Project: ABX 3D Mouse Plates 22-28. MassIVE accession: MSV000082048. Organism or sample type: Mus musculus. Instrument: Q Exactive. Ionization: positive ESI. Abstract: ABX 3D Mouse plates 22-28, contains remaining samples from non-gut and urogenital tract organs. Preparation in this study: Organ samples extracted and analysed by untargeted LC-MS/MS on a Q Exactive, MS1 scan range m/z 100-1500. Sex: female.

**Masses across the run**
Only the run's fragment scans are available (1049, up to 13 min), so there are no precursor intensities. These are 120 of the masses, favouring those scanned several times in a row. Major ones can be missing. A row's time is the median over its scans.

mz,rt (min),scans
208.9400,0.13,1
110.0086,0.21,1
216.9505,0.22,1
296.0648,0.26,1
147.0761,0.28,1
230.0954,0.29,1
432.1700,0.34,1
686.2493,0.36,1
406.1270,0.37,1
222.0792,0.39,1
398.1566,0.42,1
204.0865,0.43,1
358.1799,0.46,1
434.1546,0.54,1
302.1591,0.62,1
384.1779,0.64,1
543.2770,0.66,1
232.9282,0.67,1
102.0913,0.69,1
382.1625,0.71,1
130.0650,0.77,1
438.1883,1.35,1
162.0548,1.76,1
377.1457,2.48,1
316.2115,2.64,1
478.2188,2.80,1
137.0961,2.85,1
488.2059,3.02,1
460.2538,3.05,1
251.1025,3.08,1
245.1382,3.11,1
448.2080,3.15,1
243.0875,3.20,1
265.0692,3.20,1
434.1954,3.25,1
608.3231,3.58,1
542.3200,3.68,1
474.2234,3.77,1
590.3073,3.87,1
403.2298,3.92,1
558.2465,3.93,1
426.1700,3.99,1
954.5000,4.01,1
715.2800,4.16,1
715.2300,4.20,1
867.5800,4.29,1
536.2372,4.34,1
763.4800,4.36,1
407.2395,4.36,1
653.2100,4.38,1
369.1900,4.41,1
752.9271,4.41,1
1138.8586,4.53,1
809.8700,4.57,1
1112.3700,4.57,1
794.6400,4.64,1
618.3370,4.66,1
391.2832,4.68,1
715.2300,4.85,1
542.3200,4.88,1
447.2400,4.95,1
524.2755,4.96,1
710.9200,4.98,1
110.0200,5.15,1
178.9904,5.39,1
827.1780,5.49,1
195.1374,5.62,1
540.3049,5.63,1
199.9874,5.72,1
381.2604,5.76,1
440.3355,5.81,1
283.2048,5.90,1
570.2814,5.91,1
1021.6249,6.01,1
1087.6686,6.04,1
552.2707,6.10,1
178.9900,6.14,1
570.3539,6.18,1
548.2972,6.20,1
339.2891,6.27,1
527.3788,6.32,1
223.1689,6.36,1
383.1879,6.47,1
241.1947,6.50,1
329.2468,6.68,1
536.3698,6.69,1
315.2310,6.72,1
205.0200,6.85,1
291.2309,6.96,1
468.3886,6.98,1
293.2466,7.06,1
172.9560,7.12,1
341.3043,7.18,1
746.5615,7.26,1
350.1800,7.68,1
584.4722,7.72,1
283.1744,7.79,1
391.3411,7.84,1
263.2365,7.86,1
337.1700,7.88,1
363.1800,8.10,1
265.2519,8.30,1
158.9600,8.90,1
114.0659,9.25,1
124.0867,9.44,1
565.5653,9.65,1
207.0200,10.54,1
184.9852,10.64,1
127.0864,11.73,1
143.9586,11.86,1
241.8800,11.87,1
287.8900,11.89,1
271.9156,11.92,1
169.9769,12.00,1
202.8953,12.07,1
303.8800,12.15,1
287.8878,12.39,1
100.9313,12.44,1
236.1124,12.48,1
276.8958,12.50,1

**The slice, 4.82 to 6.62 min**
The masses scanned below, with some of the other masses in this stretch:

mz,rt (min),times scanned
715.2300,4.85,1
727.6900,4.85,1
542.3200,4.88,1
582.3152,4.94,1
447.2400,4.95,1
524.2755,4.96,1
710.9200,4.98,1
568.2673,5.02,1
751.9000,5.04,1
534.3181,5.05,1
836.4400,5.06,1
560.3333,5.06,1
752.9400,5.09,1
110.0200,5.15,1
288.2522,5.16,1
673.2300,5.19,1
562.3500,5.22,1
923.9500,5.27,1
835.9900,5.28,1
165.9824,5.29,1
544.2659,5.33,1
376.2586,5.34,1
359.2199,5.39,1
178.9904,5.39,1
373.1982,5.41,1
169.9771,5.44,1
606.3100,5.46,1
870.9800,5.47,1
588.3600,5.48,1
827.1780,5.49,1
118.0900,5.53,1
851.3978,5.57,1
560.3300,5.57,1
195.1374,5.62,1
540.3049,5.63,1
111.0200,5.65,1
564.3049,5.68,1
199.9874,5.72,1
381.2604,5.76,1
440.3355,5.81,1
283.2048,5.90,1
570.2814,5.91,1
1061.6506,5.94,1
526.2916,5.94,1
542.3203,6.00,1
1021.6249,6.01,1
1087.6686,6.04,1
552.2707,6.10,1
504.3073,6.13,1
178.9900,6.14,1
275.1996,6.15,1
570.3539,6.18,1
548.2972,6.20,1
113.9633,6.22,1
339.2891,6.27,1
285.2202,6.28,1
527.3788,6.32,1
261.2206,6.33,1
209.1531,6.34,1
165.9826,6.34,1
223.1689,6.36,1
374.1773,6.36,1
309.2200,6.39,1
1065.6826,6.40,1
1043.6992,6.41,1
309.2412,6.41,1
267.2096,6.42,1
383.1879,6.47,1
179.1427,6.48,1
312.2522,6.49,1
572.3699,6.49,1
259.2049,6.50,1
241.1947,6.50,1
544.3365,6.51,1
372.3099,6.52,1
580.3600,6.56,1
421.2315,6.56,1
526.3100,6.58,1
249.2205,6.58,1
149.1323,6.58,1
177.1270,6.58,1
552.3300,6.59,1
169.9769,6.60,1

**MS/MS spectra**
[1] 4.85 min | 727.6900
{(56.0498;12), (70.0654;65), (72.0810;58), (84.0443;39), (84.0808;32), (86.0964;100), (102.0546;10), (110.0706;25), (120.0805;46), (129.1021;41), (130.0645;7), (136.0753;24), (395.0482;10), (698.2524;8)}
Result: Candidate ion formulas, none certain: C44H91N2O5+, score 0.66. Assuming C44H91N2O5+: assigned product ions: 136.0753 C8H10NO+, 130.0645 C9H8N+, 129.1021 C6H13N2O+, 120.0805 C8H10N+, 102.0546 C4H8NO2+, 86.0964 C5H12N+, 84.0808 C5H10N+, 84.0443 C4H6NO+, 72.0810 C4H10N+, 70.0654 C4H8N+, 56.0498 C3H6N+. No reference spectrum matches.

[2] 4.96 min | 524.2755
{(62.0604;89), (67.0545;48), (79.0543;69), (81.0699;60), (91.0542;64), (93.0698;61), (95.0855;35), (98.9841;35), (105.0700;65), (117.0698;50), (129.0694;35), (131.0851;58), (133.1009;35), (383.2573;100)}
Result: Level 4: C27H42NO7P | [M+H]+.
Peaks: 383.2573: C25H35O3+ | 133.1009: C10H13+ | 131.0851: C10H11+ | 129.0694: C10H9+ | 117.0698: C9H9+ | 105.0700: C8H9+ | 98.9841: H4O4P+ | 95.0855: C7H11+ | 93.0698: C7H9+ | 91.0542: C7H7+ | 81.0699: C6H9+ | 79.0543: C6H7+ | 67.0545: C5H7+ | 62.0604: C2H8NO+

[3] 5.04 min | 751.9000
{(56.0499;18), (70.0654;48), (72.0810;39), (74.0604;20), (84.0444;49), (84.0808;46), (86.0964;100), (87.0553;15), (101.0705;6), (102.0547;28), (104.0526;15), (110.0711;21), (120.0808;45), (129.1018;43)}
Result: Small ions: 120.0808 C8H10N+, 110.0711 C5H8N3+, 102.0547 C4H8NO2+, 101.0705 C4H9N2O+, 87.0553 C3H7N2O+, 86.0964 C5H12N+, 84.0808 C5H10N+, 84.0444 C4H6NO+, 74.0604 C3H8NO+, 72.0810 C4H10N+, 70.0654 C4H8N+, 56.0499 C3H6N+. Often a marker: 120.0808 (phenylalanine immonium), 110.0711 (histidine immonium), 86.0964 (leucine or isoleucine immonium); isomers are possible. Formula: undetermined. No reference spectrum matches.

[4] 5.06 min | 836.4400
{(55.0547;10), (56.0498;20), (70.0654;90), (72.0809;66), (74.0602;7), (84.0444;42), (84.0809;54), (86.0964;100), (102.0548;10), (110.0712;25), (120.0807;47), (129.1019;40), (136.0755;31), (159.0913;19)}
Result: Small ions: 159.0913 C10H11N2+, 136.0755 C8H10NO+, 129.1019 C6H13N2O+, 120.0807 C8H10N+, 110.0712 C5H8N3+, 102.0548 C4H8NO2+, 86.0964 C5H12N+, 84.0809 C5H10N+, 84.0444 C4H6NO+, 74.0602 C3H8NO+, 72.0809 C4H10N+, 70.0654 C4H8N+, 56.0498 C3H6N+, 55.0547 C4H7+. Often a marker: 159.0913 (tryptophan immonium), 136.0755 (tyrosine immonium), 120.0807 (phenylalanine immonium); isomers are possible. Formula: undetermined. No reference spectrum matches.

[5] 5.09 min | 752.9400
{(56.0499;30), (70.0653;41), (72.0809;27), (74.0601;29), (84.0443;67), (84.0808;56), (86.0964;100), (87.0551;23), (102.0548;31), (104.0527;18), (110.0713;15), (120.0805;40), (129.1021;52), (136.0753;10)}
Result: Small ions: 136.0753 C8H10NO+, 129.1021 C6H13N2O+, 120.0805 C8H10N+, 110.0713 C5H8N3+, 102.0548 C4H8NO2+, 87.0551 C3H7N2O+, 86.0964 C5H12N+, 84.0808 C5H10N+, 84.0443 C4H6NO+, 74.0601 C3H8NO+, 72.0809 C4H10N+, 70.0653 C4H8N+, 56.0499 C3H6N+. Often a marker: 120.0805 (phenylalanine immonium), 86.0964 (leucine or isoleucine immonium), 84.0808 (lysine or pipecolate immonium); isomers are possible. Formula: undetermined. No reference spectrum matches.

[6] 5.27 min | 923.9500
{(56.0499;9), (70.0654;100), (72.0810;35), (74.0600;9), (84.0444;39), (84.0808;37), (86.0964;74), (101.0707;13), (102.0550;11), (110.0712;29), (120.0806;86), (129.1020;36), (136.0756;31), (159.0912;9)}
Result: Small ions: 159.0912 C10H11N2+, 136.0756 C8H10NO+, 129.1020 C6H13N2O+, 120.0806 C8H10N+, 110.0712 C5H8N3+, 102.0550 C4H8NO2+, 101.0707 C4H9N2O+, 86.0964 C5H12N+, 84.0808 C5H10N+, 84.0444 C4H6NO+, 74.0600 C3H8NO+, 72.0810 C4H10N+, 70.0654 C4H8N+, 56.0499 C3H6N+. Often a marker: 136.0756 (tyrosine immonium), 120.0806 (phenylalanine immonium), 110.0712 (histidine immonium); isomers are possible. Formula: undetermined. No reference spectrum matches.

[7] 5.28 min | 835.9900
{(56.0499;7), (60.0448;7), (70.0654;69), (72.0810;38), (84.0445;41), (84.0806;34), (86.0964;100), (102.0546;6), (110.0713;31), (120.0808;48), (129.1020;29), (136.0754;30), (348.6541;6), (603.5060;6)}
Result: Small ions: 136.0754 C8H10NO+, 129.1020 C6H13N2O+, 120.0808 C8H10N+, 110.0713 C5H8N3+, 102.0546 C4H8NO2+, 86.0964 C5H12N+, 84.0806 C5H10N+, 84.0445 C4H6NO+, 72.0810 C4H10N+, 70.0654 C4H8N+, 60.0448 C2H6NO+, 56.0499 C3H6N+. Often a marker: 136.0754 (tyrosine immonium), 120.0808 (phenylalanine immonium), 110.0713 (histidine immonium); isomers are possible. Formula: undetermined. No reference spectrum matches.

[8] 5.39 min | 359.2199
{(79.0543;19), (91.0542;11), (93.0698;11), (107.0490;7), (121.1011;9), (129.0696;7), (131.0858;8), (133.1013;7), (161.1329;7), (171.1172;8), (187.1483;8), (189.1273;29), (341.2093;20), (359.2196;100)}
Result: Ion formula probably C22H31O4+.
Peaks: 359.2196: C22H31O4+ (precursor) | 341.2093: C22H29O3+ loss of H2O | 189.1273: C13H17O+ | 187.1483: C14H19+ | 171.1172: C13H15+ | 161.1329: C12H17+ | 133.1013: C10H13+ | 131.0858: C10H11+ | 129.0696: C10H9+ | 121.1011: C9H13+ | 107.0490: C7H7O+ | 93.0698: C7H9+ | 91.0542: C7H7+ | 79.0543: C6H7+

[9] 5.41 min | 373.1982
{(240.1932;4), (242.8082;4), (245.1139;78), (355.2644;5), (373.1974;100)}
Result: Composition C20H30NaO5+; not identified further.
Peaks: 373.1974: C20H30NaO5+ (precursor) | 245.1139: C13H18NaO3+

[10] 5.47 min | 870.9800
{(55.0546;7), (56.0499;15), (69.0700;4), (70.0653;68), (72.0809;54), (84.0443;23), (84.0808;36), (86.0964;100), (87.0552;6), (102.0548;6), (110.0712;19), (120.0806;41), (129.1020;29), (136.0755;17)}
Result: Small ions: 136.0755 C8H10NO+, 129.1020 C6H13N2O+, 120.0806 C8H10N+, 110.0712 C5H8N3+, 102.0548 C4H8NO2+, 87.0552 C3H7N2O+, 86.0964 C5H12N+, 84.0808 C5H10N+, 84.0443 C4H6NO+, 72.0809 C4H10N+, 70.0653 C4H8N+, 56.0499 C3H6N+, 55.0546 C4H7+. Often a marker: 136.0755 (tyrosine immonium), 120.0806 (phenylalanine immonium), 110.0712 (histidine immonium); isomers are possible. Formula: undetermined. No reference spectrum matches.

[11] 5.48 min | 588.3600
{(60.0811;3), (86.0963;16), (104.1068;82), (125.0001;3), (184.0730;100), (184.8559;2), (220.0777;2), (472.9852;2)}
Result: Small ions: 104.1068 C5H14NO+, 86.0963 C5H12N+. Often a marker: 104.1068 (choline); isomers are possible. Formula: undetermined. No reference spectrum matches.

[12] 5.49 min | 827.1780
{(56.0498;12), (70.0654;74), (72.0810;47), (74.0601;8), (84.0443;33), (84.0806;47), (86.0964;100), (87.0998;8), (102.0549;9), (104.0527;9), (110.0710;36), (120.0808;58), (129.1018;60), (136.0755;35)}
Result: Small ions: 136.0755 C8H10NO+, 129.1018 C6H13N2O+, 120.0808 C8H10N+, 110.0710 C5H8N3+, 102.0549 C4H8NO2+, 86.0964 C5H12N+, 84.0806 C5H10N+, 84.0443 C4H6NO+, 74.0601 C3H8NO+, 72.0810 C4H10N+, 70.0654 C4H8N+, 56.0498 C3H6N+. Often a marker: 136.0755 (tyrosine immonium), 120.0808 (phenylalanine immonium), 110.0710 (histidine immonium); isomers are possible. Formula: undetermined. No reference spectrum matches.

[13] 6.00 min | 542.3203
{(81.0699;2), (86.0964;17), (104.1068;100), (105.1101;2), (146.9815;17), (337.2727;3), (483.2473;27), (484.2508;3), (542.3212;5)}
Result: Composition C26H50NNaO7P+; not identified further. Class: Glycerophospholipids.
Peaks: 542.3212: C26H50NNaO7P+ (precursor) | 483.2473: C23H41NaO7P+ loss of C3H9N | 146.9815: C2H5NaO4P+ | 104.1068: C5H14NO+ | 86.0964: C5H12N+

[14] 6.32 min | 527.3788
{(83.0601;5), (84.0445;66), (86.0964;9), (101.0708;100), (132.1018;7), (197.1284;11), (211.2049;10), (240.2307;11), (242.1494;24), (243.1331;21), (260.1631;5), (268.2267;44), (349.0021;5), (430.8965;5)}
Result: Likely formula C27H50N4O6 ([M+H]+, ion C27H51N4O6+). Class: Carboxylic acids and derivatives.
Peaks: 268.2267: C16H30NO2+ | 243.1331: C11H19N2O4+ | 242.1494: C11H20N3O3+ | 211.2049: C14H27O+ | 197.1284: C10H17N2O2+ | 132.1018: C6H14NO2+ | 101.0708: C4H9N2O+ | 86.0964: C5H12N+ | 84.0445: C4H6NO+ | 83.0601: C4H7N2+

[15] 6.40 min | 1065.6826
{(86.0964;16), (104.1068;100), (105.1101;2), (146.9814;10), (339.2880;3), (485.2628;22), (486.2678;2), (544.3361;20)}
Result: Composition C52H104N2NaO14P2+; not identified further. Class: Glycerophospholipids.
Peaks: 146.9814: C2H5NaO4P+ | 104.1068: C5H14NO+ | 86.0964: C5H12N+

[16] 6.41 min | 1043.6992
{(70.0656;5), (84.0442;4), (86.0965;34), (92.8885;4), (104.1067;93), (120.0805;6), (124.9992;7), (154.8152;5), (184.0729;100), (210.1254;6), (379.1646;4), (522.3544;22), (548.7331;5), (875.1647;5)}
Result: Composition C52H105N2O14P2+; not identified further. Class: Glycerophospholipids.
Peaks: 210.1254: C8H21NO3P+ | 184.0729: C5H15NO4P+ | 124.9992: C2H6O4P+ | 120.0805: C8H10N+ | 104.1067: C5H14NO+ | 86.0965: C5H12N+ | 84.0442: C4H6NO+ | 70.0656: C4H8N+

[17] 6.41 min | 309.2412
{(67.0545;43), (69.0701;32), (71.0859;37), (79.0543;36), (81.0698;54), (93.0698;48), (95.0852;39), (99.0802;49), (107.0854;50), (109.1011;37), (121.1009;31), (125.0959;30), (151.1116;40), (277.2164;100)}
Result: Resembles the [M+H]+ spectrum of FA 18:3;O (m/z 295.2268); the precursor differs by +CH2. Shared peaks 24, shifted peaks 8. That gives C19H32O3 ([M+H]+). Reads as one more CH2 (methylated form or homolog). The formula is firmer than the structure.
Peaks: 277.2164: C18H29O2+ loss of CH4O | 151.1116: C10H15O+ | 125.0959: C8H13O+ | 121.1009: C9H13+ | 109.1011: C8H13+ | 107.0854: C8H11+ | 99.0802: C6H11O+ | 95.0852: C7H11+ | 93.0698: C7H9+ | 81.0698: C6H9+ | 79.0543: C6H7+ | 71.0859: C5H11+ | 69.0701: C5H9+ | 67.0545: C5H7+

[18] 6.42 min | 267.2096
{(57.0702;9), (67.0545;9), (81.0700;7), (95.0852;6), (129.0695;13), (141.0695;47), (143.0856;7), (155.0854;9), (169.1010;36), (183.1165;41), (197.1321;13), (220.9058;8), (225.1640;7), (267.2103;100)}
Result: Composition C20H27+; not identified further.
Peaks: 267.2103: C20H27+ (precursor) | 225.1640: C17H21+ loss of C3H6 | 197.1321: C15H17+ loss of C5H10 | 183.1165: C14H15+ loss of C6H12 | 169.1010: C13H13+ loss of C7H14 | 155.0854: C12H11+ | 143.0856: C11H11+ | 141.0695: C11H9+ | 129.0695: C10H9+ | 95.0852: C7H11+ | 81.0700: C6H9+ | 67.0545: C5H7+ | 57.0702: C4H9+

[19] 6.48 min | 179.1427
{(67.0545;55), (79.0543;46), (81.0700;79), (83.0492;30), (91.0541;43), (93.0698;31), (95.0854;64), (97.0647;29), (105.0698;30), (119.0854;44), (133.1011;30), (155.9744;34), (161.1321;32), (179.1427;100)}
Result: Composition C12H19O+; not identified further.
Peaks: 179.1427: C12H19O+ (precursor) | 161.1321: C12H17+ loss of H2O | 133.1011: C10H13+ loss of C2H6O | 119.0854: C9H11+ loss of C3H8O | 105.0698: C8H9+ loss of C4H10O | 97.0647: C6H9O+ loss of C6H10 | 95.0854: C7H11+ loss of C5H8O | 93.0698: C7H9+ loss of C5H10O | 91.0541: C7H7+ loss of C5H12O | 83.0492: C5H7O+ loss of C7H12 | 81.0700: C6H9+ loss of C6H10O | 79.0543: C6H7+ | 67.0545: C5H7+

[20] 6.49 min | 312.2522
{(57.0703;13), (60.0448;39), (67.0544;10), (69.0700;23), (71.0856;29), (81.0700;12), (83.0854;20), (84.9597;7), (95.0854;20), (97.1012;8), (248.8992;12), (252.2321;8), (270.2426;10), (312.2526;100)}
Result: Composition C18H34NO3+; not identified further.
Peaks: 312.2526: C18H34NO3+ (precursor) | 270.2426: C16H32NO2+ loss of C2H2O | 252.2321: C16H30NO+ loss of C2H4O2 | 97.1012: C7H13+ | 95.0854: C7H11+ | 83.0854: C6H11+ | 81.0700: C6H9+ | 71.0856: C5H11+ | 69.0700: C5H9+ | 67.0544: C5H7+ | 60.0448: C2H6NO+ | 57.0703: C4H9+

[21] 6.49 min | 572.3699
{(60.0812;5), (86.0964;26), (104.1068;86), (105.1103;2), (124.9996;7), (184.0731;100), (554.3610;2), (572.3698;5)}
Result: Fragments are those of a lysophosphatidylcholine. Mass fits LPC 22:4, C30H54NO7P, as [M+H]+. Double-bond position and branching are not determined.
Peaks: 572.3698: C30H55NO7P+ (precursor) | 184.0731: C5H15NO4P+ | 124.9996: C2H6O4P+ | 104.1068: C5H14NO+ | 86.0964: C5H12N+ | 60.0812: C3H10N+

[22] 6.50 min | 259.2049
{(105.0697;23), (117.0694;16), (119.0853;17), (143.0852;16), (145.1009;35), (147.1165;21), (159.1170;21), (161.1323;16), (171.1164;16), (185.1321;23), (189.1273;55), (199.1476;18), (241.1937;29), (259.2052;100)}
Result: Composition C18H27O+; not identified further.
Peaks: 259.2052: C18H27O+ (precursor) | 241.1937: C18H25+ loss of H2O | 199.1476: C15H19+ loss of C3H8O | 189.1273: C13H17O+ loss of C5H10 | 185.1321: C14H17+ loss of C4H10O | 171.1164: C13H15+ loss of C5H12O | 161.1323: C12H17+ loss of C6H10O | 159.1170: C12H15+ | 147.1165: C11H15+ | 145.1009: C11H13+ | 143.0852: C11H11+ | 119.0853: C9H11+ | 117.0694: C9H9+ | 105.0697: C8H9+

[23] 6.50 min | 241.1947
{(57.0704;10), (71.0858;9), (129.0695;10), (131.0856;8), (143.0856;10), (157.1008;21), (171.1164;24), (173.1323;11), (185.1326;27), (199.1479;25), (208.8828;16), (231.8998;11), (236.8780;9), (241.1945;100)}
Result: Composition C18H25+; not identified further.
Peaks: 241.1945: C18H25+ (precursor) | 199.1479: C15H19+ loss of C3H6 | 185.1326: C14H17+ loss of C4H8 | 173.1323: C13H17+ loss of C5H8 | 171.1164: C13H15+ loss of C5H10 | 157.1008: C12H13+ loss of C6H12 | 143.0856: C11H11+ loss of C7H14 | 131.0856: C10H11+ | 129.0695: C10H9+ | 71.0858: C5H11+ | 57.0704: C4H9+

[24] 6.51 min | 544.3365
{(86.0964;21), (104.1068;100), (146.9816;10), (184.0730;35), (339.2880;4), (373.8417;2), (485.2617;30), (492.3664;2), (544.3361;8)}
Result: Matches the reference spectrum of LPC 18:1: C26H52NO7P, ion [M+Na]+. Double-bond position and branching are not determined.
Peaks: 544.3361: C26H52NNaO7P+ (precursor) | 485.2617: C23H43NaO7P+ loss of C3H9N | 146.9816: C2H5NaO4P+ | 104.1068: C5H14NO+ | 86.0964: C5H12N+

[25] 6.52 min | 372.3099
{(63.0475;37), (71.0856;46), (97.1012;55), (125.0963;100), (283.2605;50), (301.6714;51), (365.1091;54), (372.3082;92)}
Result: Composition C21H42NO4+; not identified further.
Ranked candidates for C21H38O4 [M+NH4]+: CCCCCC(C)(O)CCC1CCC(=O)C1CCCCCCC(=O)O, p=0.17 | CC(C)(C)COC(=O)CC(CC(C)(C)C)C(=O)OCC1CCCCC1, p=0.03 | none of these, p=0.80
Peaks: 372.3082: C21H42NO4+ (precursor) | 125.0963: C8H13O+ | 97.1012: C7H13+ | 71.0856: C5H11+

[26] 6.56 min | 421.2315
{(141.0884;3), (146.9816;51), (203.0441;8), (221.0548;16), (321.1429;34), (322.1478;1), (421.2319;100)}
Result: Likely formula C18H39O7P ([M+Na]+, ion C18H39NaO7P+). Class: Organic phosphoric acids and derivatives.
Ranked candidates for C18H39O7P [M+Na]+: Tri(butoxyethyl)phosphate, CCCCOCCOP(=O)(OCCOCCCC)OCCOCCCC, p=0.17 | none of these, p=0.83
Peaks: 421.2319: C18H39NaO7P+ (precursor) | 321.1429: C12H27NaO6P+ | 221.0548: C6H15NaO5P+ | 203.0441: C6H13NaO4P+ | 146.9816: C2H5NaO4P+ | 141.0884: C6H14NaO2+

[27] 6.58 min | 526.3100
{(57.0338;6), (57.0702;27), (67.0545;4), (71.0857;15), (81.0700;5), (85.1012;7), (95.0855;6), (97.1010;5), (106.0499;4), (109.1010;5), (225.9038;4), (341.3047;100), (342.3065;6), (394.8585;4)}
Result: Composition C24H49NO9P+; not identified further. Class: Glycerophospholipids.
Peaks: 341.3047: C21H41O3+ | 109.1010: C8H13+ | 97.1010: C7H13+ | 95.0855: C7H11+ | 85.1012: C6H13+ | 81.0700: C6H9+ | 71.0857: C5H11+ | 67.0545: C5H7+ | 57.0702: C4H9+ | 57.0338: C3H5O+

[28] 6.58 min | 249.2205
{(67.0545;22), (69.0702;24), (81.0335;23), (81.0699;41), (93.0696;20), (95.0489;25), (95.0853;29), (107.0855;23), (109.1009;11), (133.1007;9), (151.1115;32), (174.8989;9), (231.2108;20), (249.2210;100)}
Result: Composition C17H29O+; not identified further.
Peaks: 249.2210: C17H29O+ (precursor) | 231.2108: C17H27+ loss of H2O | 151.1115: C10H15O+ loss of C7H14 | 133.1007: C10H13+ | 109.1009: C8H13+ | 107.0855: C8H11+ | 95.0853: C7H11+ | 95.0489: C6H7O+ | 93.0696: C7H9+ | 81.0699: C6H9+ | 81.0335: C5H5O+ | 69.0702: C5H9+ | 67.0545: C5H7+

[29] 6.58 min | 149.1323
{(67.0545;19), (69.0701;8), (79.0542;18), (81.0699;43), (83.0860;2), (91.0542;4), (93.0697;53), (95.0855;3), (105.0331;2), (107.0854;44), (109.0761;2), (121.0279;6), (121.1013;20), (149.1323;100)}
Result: Composition C11H17+; not identified further.
Peaks: 149.1323: C11H17+ (precursor) | 121.1013: C9H13+ loss of C2H4 | 107.0854: C8H11+ loss of C3H6 | 95.0855: C7H11+ loss of C4H6 | 93.0697: C7H9+ loss of C4H8 | 91.0542: C7H7+ loss of C4H10 | 81.0699: C6H9+ loss of C5H8 | 79.0542: C6H7+ loss of C5H10 | 69.0701: C5H9+ loss of C6H8 | 67.0545: C5H7+ loss of C6H10

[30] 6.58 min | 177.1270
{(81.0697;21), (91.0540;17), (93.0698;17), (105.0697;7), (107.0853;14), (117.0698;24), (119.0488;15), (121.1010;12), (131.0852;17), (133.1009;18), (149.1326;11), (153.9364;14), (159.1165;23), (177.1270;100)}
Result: Composition C12H17O+; not identified further.
Peaks: 177.1270: C12H17O+ (precursor) | 159.1165: C12H15+ loss of H2O | 149.1326: C11H17+ loss of CO | 133.1009: C10H13+ loss of C2H4O | 131.0852: C10H11+ loss of C2H6O | 121.1010: C9H13+ loss of C3H4O | 119.0488: C8H7O+ loss of C4H10 | 117.0698: C9H9+ loss of C3H8O | 107.0853: C8H11+ loss of C4H6O | 105.0697: C8H9+ loss of C4H8O | 93.0698: C7H9+ loss of C5H8O | 91.0540: C7H7+ loss of C5H10O | 81.0697: C6H9+ loss of C6H8O

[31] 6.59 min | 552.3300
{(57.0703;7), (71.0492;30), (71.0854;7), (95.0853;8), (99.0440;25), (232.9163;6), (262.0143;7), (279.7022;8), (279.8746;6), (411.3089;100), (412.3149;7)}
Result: Composition C26H51NO9P+; not identified further. Class: Glycerophospholipids.
Peaks: 411.3089: C24H43O5+ | 99.0440: C5H7O2+ | 95.0853: C7H11+ | 71.0854: C5H11+ | 71.0492: C4H7O+ | 57.0703: C4H9+

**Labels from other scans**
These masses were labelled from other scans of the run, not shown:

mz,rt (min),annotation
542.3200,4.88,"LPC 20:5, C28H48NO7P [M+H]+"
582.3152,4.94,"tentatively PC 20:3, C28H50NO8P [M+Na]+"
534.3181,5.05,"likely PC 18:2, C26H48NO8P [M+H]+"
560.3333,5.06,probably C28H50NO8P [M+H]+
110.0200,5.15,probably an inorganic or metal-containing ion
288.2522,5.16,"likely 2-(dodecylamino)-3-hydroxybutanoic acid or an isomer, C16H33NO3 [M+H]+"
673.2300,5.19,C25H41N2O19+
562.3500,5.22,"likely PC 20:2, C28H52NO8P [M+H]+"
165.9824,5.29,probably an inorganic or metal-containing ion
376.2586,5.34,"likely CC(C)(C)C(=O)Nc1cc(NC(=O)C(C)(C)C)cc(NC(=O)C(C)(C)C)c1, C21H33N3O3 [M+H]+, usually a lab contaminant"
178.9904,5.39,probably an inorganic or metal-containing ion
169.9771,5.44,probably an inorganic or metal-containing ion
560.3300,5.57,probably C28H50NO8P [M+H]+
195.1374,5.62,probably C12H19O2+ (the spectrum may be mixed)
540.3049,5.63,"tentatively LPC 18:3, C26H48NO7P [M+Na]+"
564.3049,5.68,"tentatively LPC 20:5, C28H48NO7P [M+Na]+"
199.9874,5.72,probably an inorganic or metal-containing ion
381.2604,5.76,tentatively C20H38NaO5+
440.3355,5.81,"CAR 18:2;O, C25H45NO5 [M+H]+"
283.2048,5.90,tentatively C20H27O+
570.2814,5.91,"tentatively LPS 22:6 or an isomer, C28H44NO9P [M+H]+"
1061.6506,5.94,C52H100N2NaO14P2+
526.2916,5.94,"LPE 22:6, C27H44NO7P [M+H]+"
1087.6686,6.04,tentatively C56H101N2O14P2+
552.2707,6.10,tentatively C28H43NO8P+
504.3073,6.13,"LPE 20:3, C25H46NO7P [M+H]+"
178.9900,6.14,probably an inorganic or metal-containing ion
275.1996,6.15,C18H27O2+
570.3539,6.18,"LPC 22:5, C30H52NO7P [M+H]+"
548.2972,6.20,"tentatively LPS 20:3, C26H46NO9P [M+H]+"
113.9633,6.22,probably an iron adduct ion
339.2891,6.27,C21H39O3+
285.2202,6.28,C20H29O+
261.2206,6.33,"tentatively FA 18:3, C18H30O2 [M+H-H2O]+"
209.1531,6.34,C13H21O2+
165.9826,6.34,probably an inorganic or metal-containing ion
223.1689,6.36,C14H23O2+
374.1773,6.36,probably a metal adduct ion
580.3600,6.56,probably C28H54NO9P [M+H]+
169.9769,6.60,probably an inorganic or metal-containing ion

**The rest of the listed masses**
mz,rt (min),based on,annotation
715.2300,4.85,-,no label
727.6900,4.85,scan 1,no label
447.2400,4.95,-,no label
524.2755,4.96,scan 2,probably C27H42NO7P [M+H]+
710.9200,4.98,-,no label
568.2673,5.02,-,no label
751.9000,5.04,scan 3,no label
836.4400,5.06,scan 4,no label
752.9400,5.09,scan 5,no label
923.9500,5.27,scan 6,no label
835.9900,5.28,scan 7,no label
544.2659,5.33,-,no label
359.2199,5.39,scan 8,tentatively C22H31O4+
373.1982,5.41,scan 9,C20H30NaO5+
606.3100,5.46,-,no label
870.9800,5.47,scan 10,no label
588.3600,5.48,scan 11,no label
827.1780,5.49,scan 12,no label
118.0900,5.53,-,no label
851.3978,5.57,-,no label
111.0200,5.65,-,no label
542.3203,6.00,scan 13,C26H50NNaO7P+
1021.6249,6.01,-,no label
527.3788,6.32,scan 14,probably C27H50N4O6 [M+H]+
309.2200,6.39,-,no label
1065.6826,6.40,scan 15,C52H104N2NaO14P2+
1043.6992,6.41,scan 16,C52H105N2O14P2+
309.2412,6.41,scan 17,probably C19H32O3 [M+H]+
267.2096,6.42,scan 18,C20H27+
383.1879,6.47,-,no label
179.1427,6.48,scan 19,C12H19O+
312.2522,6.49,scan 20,C18H34NO3+
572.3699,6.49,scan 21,"LPC 22:4, C30H54NO7P [M+H]+"
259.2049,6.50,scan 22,C18H27O+
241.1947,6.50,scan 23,C18H25+
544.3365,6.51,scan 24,"putatively LPC 18:1, C26H52NO7P [M+Na]+"
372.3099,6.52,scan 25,C21H42NO4+
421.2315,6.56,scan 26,probably C18H39O7P [M+Na]+
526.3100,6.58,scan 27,C24H49NO9P+
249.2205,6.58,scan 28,C17H29O+
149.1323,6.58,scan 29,C11H17+
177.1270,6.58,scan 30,C12H17O+
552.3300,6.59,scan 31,C26H51NO9P+